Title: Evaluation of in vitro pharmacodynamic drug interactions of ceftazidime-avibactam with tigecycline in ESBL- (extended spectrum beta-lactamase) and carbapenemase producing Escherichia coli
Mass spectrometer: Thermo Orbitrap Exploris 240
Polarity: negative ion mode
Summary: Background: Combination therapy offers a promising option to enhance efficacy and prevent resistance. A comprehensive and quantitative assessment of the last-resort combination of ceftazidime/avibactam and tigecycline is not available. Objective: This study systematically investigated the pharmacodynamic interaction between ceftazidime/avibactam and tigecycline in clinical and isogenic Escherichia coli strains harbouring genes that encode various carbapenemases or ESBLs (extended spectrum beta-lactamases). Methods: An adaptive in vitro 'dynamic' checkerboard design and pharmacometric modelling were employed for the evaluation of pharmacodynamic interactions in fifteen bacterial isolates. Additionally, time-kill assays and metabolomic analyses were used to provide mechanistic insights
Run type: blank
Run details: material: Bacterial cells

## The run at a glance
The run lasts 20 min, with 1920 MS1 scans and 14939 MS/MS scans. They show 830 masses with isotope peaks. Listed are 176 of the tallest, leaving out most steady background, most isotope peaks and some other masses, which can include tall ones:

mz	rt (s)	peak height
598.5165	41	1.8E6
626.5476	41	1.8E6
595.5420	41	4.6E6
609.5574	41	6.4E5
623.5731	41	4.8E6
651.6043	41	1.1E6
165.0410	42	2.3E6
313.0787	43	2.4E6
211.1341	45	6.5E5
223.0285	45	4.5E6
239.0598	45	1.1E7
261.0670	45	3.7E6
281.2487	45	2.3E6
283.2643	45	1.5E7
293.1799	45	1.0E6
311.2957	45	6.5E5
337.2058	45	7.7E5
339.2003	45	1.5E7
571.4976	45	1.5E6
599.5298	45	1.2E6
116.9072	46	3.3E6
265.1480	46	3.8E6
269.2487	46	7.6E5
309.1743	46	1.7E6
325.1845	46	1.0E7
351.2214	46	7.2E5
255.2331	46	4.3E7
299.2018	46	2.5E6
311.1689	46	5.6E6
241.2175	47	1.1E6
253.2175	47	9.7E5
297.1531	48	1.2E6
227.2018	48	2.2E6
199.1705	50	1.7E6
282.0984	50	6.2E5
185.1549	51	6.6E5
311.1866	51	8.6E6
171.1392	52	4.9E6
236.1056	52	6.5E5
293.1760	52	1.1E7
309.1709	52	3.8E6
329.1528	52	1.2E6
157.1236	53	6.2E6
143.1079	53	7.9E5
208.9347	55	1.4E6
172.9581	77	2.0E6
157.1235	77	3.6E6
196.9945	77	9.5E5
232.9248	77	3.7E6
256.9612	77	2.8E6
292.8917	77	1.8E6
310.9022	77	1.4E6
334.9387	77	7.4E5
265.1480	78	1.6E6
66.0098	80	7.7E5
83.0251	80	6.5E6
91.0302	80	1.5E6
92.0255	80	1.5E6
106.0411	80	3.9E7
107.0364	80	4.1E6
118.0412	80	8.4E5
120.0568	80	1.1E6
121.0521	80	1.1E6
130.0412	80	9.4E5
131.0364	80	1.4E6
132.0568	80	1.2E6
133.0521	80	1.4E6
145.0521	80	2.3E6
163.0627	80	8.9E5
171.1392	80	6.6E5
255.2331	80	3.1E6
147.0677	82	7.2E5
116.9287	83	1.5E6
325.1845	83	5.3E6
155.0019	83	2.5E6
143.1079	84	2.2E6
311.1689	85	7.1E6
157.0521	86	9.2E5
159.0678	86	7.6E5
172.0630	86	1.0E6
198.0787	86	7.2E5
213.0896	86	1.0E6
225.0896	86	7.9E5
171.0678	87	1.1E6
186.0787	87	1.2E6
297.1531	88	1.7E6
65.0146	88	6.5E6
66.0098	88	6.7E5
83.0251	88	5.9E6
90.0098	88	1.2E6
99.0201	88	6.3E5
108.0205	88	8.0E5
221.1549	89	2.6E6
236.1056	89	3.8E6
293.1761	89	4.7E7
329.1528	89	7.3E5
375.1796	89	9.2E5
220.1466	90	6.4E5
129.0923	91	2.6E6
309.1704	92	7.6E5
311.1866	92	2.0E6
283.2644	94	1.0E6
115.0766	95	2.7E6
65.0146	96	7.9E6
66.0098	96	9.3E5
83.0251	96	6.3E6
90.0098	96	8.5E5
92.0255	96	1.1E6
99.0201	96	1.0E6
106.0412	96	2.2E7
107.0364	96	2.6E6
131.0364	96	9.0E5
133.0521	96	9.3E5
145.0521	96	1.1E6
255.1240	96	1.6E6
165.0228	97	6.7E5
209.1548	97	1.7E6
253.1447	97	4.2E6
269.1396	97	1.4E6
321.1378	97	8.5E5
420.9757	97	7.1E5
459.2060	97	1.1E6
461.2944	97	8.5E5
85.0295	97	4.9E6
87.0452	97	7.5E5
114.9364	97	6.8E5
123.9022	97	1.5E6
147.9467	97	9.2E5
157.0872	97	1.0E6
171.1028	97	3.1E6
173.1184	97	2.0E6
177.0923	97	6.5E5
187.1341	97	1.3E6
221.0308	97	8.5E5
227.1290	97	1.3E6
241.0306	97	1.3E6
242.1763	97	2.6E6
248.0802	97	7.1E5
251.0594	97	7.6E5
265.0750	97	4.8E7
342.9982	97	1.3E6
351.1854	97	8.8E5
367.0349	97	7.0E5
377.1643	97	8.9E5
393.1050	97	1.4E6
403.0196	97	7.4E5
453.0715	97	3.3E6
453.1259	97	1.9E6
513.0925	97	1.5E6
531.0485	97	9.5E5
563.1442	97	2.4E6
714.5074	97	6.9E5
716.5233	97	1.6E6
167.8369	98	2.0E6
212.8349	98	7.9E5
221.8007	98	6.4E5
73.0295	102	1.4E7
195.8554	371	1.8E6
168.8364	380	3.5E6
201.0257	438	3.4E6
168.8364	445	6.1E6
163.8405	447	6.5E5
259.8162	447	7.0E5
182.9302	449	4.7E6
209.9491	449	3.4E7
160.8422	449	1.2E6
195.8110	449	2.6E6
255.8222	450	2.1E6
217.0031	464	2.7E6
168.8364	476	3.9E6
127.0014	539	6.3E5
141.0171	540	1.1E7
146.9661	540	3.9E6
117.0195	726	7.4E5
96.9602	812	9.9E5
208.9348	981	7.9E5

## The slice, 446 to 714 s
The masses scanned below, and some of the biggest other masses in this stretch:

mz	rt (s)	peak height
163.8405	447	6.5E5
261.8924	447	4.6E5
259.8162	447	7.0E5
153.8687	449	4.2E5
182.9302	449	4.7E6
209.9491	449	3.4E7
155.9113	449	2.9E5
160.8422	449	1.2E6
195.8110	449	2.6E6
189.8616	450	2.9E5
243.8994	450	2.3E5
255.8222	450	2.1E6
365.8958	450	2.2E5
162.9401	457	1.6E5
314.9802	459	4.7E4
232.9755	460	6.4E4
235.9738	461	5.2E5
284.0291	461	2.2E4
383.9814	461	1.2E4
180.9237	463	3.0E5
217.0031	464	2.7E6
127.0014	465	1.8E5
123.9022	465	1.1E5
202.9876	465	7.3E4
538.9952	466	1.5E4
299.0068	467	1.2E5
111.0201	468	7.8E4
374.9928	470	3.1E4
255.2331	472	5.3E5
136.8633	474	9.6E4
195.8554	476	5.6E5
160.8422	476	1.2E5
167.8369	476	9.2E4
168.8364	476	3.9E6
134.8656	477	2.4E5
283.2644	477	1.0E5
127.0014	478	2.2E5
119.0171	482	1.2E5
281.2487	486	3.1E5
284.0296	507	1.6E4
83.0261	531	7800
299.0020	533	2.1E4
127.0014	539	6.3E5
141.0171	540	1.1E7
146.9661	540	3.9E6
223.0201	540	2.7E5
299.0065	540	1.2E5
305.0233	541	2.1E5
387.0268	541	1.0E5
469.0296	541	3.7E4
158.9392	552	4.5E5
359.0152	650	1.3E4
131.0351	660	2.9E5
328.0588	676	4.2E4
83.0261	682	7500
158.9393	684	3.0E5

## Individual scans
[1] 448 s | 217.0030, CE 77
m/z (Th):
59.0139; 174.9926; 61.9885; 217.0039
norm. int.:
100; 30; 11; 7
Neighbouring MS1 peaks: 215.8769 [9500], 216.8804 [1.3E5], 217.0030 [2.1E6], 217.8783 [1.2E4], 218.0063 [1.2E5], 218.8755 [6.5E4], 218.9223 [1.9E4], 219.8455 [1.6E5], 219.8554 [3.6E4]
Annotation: Neutral losses: C2H2O to 174.9926. Candidate ion formulas, none certain: C4H11O6P2-, score 0.56. Under C4H11O6P2-: assigned ions: 174.9926 C2H9O5P2-, 59.0139 C2H3O2-.

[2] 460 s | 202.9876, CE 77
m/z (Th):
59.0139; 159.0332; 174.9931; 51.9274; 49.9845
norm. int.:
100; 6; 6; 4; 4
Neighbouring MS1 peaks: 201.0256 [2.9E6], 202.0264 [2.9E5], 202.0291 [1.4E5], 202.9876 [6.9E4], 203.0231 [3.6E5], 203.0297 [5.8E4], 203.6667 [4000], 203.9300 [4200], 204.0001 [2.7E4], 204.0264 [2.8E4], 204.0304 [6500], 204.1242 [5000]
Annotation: Candidate ion formulas, none certain: C3H9O6P2-, score 0.40. The spectrum may be mixed.

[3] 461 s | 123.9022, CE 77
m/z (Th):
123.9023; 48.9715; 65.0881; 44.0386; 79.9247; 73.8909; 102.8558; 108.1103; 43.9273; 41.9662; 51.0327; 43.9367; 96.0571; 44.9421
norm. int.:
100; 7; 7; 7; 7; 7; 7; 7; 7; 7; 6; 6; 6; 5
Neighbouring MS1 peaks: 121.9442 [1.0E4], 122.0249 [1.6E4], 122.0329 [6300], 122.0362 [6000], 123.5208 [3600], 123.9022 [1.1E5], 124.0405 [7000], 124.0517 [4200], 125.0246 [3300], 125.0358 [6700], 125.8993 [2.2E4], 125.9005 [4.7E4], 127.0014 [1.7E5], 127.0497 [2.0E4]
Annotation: Likely inorganic or metal-containing ion. Estimated probability 0.65.

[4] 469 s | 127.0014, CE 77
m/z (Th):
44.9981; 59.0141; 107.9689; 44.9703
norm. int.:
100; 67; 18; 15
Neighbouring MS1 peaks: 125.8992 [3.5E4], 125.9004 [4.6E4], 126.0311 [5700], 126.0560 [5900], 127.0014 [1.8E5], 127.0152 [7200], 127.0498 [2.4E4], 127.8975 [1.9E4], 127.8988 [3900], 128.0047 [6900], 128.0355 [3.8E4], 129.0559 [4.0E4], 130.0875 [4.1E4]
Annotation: Likely salt cluster ion: C3H4O4Na-. Estimated probability 0.97.

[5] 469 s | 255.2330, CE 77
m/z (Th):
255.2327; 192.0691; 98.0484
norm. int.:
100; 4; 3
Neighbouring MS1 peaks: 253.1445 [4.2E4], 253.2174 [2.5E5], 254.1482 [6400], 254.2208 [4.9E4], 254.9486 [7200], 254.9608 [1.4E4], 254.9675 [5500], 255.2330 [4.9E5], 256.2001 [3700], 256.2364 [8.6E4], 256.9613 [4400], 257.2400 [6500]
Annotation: Tentative composition C16H31O2-. A better scan would help confirm this.

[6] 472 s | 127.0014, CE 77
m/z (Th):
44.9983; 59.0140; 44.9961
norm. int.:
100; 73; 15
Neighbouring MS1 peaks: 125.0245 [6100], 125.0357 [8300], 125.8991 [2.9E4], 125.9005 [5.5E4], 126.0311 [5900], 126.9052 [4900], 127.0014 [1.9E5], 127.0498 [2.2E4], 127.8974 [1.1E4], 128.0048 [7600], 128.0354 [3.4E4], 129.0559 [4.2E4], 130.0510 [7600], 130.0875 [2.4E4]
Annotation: Likely salt cluster ion: C3H4O4Na-. Estimated probability 0.97.

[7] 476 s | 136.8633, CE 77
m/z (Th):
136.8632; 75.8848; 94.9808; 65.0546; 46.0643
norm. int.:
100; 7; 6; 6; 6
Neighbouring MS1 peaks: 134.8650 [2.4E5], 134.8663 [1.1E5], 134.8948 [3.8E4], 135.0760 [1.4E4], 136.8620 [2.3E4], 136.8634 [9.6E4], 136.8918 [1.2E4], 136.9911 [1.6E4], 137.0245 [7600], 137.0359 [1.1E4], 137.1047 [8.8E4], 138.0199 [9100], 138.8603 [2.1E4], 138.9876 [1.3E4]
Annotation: Likely inorganic or metal-containing ion. A better scan would help confirm this. Estimated probability 0.75. The spectrum may be mixed.

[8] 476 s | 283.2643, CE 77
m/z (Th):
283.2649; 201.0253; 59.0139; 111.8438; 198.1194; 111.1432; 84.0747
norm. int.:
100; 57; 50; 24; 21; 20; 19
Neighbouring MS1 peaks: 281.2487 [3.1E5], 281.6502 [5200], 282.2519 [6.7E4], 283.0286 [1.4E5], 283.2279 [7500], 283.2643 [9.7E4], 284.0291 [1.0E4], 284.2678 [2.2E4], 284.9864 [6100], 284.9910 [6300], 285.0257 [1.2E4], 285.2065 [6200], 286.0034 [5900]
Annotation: Tentative composition C18H35O2-. The spectrum may be mixed.

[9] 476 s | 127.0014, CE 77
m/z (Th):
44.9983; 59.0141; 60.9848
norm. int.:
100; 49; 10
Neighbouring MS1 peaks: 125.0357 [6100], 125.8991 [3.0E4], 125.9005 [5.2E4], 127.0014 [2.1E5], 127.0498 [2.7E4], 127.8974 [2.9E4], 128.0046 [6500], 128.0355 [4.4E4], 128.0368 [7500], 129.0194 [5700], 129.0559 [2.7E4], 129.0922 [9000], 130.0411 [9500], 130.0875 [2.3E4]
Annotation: Likely salt cluster ion: C3H4O4Na-. Estimated probability 0.97.

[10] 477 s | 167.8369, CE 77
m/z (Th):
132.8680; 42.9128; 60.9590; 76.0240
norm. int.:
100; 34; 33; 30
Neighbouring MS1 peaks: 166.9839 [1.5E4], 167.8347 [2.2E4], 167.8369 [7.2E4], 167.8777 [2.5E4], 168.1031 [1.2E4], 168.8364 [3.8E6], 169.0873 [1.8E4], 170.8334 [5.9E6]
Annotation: Likely inorganic or metal-containing ion. Estimated probability 0.65.

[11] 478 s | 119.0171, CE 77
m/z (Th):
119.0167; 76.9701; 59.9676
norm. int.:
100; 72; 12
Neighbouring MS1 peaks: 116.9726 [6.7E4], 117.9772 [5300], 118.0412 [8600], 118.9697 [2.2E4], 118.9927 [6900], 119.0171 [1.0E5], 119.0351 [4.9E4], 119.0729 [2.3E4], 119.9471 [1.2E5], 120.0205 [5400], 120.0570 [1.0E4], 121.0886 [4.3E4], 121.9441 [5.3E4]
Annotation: Tentative composition C4H7O2S-. A better scan would help confirm this. Estimated probability 0.84. The spectrum may be mixed.
Annotated peaks: 119.0167 precursor; 76.9701 CHO2S-

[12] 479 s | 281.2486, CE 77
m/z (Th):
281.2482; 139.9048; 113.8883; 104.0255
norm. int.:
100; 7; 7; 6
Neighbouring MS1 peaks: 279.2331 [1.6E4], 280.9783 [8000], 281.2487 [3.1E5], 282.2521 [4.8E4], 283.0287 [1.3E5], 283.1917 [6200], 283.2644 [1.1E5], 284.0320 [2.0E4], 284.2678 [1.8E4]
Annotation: Tentative composition C18H33O2-.

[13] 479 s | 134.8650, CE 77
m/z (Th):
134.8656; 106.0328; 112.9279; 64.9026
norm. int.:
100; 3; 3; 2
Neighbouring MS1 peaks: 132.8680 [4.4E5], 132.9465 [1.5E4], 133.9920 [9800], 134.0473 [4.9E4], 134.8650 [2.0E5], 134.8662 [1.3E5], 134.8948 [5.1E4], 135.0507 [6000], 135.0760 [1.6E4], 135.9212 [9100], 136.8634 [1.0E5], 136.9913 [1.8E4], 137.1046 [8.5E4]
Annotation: Likely inorganic or metal-containing ion. A better scan would help confirm this. Estimated probability 0.78. The spectrum may be mixed.

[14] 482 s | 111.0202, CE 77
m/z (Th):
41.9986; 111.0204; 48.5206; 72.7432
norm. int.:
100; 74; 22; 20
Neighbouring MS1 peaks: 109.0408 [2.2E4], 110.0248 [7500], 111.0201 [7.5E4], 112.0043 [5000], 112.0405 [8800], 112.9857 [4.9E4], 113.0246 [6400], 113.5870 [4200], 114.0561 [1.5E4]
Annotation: Ion formula C4H3N2O2-; adduct and structure open. A better scan would help confirm this. Estimated probability 0.98.
Annotated peaks: 111.0204 precursor; 41.9986 CNO-

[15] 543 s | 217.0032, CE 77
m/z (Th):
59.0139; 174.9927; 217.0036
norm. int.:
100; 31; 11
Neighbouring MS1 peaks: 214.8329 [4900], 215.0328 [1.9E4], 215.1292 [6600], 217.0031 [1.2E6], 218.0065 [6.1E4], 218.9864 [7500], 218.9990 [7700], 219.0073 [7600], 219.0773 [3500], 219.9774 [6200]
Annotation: Neutral losses: C2H2O to 174.9927. Candidate ion formulas, none certain: C4H11O6P2-, score 0.62. The first would be C4H12O6P2 as [M-H]-. Under C4H11O6P2-: assigned ions: 174.9927 C2H9O5P2-, 59.0139 C2H3O2-.

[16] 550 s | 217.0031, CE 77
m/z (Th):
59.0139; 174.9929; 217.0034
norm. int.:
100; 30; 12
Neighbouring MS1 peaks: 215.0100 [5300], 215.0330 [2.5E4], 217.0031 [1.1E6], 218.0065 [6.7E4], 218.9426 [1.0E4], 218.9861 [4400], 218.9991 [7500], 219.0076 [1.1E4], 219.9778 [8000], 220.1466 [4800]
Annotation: Neutral losses: C2H2O to 174.9929. Candidate ion formulas, none certain: C4H11O6P2-, score 0.73; C5H5N4O4S-, score 0.26. The first would be C4H12O6P2 as [M-H]-. Under C4H11O6P2-: peaks explained: 174.9929 C2H9O5P2-, 59.0139 C2H3O2-.

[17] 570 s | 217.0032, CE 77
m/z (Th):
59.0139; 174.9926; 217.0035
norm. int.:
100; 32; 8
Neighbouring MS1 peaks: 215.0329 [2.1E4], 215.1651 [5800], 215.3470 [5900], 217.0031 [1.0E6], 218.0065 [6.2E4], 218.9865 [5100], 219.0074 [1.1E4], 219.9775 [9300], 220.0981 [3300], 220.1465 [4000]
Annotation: Neutral losses: C2H2O to 174.9926. Candidate ion formulas, none certain: C4H11O6P2-, score 0.55; C5H5N4O4S-, score 0.12. The first would be C4H12O6P2 as [M-H]-. Under C4H11O6P2-: assigned product ions: 174.9926 C2H9O5P2-, 59.0139 C2H3O2-.

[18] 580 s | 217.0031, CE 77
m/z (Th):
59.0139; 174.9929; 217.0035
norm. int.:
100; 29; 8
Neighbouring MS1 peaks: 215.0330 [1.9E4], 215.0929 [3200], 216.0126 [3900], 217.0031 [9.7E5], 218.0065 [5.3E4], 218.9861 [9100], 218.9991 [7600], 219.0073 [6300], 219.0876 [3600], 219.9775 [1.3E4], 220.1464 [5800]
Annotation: Neutral losses: C2H2O to 174.9929. Candidate ion formulas, none certain: C4H11O6P2-, score 0.52. The first would be C4H12O6P2 as [M-H]-. Under C4H11O6P2-: fragment formulas: 174.9929 C2H9O5P2-, 59.0139 C2H3O2-.

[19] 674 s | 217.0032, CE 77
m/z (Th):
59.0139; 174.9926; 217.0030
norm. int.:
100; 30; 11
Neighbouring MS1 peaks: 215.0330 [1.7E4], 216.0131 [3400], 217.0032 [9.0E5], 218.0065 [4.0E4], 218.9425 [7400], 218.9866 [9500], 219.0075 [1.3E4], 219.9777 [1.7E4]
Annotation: Neutral losses: C2H2O to 174.9926. Candidate ion formulas, none certain: C4H11O6P2-, score 0.75; C5H5N4O4S-, score 0.11. The first would be C4H12O6P2 as [M-H]-. Under C4H11O6P2-: peaks explained: 174.9926 C2H9O5P2-, 59.0139 C2H3O2-.

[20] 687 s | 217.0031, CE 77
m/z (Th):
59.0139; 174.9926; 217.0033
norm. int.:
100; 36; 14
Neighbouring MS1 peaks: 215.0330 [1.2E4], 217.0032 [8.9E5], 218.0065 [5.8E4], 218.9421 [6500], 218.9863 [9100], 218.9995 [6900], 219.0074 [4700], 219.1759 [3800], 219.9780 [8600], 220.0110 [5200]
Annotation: Neutral losses: C2H2O to 174.9926. Candidate ion formulas, none certain: C4H11O6P2-, score 0.49; C5H5N4O4S-, score 0.11.

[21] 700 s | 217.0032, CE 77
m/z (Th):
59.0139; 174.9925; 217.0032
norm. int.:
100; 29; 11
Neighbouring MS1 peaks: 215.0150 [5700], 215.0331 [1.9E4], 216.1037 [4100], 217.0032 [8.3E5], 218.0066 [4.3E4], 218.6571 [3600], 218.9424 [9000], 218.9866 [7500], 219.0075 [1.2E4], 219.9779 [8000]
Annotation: Neutral losses: C2H2O to 174.9925. Candidate ion formulas, none certain: C4H11O6P2-, score 0.77; C5H5N4O4S-, score 0.21. The first would be C4H12O6P2 as [M-H]-. Under C4H11O6P2-: fragment formulas: 174.9925 C2H9O5P2-, 59.0139 C2H3O2-.

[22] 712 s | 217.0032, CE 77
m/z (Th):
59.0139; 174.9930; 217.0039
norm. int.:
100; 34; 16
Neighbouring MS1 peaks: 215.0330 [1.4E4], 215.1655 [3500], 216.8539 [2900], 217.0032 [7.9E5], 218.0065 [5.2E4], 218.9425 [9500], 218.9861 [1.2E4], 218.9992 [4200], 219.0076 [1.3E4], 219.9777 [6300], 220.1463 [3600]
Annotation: Neutral losses: C2H2O to 174.9930. Candidate ion formulas, none certain: C5H5N4O4S-, score 0.50; C4H11O6P2-, score 0.48. The first would be C5H6N4O4S as [M-H]-.

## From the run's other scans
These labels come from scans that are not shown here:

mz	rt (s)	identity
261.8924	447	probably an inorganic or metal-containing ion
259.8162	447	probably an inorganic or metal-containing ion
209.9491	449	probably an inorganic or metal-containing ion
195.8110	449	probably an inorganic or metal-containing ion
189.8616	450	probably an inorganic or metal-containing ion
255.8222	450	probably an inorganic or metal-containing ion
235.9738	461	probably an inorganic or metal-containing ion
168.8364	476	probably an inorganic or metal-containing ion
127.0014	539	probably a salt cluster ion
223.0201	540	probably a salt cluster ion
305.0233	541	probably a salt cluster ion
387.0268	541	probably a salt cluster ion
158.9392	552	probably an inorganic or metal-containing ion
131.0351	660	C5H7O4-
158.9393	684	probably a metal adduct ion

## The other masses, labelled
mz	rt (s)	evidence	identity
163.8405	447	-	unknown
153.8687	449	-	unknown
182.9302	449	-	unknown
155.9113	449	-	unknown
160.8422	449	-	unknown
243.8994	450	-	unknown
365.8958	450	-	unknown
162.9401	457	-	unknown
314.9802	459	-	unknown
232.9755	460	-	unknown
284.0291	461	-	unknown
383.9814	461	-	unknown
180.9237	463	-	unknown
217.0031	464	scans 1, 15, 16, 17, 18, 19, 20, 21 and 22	unknown
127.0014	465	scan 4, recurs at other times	probably a salt cluster ion (perhaps background, or a peak's tail)
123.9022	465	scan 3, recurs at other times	probably an inorganic or metal-containing ion (perhaps background, or a peak's tail)
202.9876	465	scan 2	unknown
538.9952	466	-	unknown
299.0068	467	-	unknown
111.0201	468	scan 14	probably C4H3N2O2-
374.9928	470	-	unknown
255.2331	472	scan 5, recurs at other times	tentatively C16H31O2- (perhaps background, or a peak's tail)
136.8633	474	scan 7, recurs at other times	probably an inorganic or metal-containing ion (perhaps background, or a peak's tail)
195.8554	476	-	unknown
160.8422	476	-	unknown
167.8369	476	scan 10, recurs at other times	probably an inorganic or metal-containing ion (perhaps background, or a peak's tail)
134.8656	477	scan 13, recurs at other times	probably an inorganic or metal-containing ion (perhaps background, or a peak's tail)
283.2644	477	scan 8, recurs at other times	tentatively C18H35O2- (the spectrum may be mixed) (perhaps background, or a peak's tail)
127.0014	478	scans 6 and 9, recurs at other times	probably a salt cluster ion (perhaps background, or a peak's tail)
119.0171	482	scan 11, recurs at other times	tentatively C4H7O2S- (the spectrum may be mixed) (perhaps background, or a peak's tail)
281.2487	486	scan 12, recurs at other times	tentatively C18H33O2- (perhaps background, or a peak's tail)
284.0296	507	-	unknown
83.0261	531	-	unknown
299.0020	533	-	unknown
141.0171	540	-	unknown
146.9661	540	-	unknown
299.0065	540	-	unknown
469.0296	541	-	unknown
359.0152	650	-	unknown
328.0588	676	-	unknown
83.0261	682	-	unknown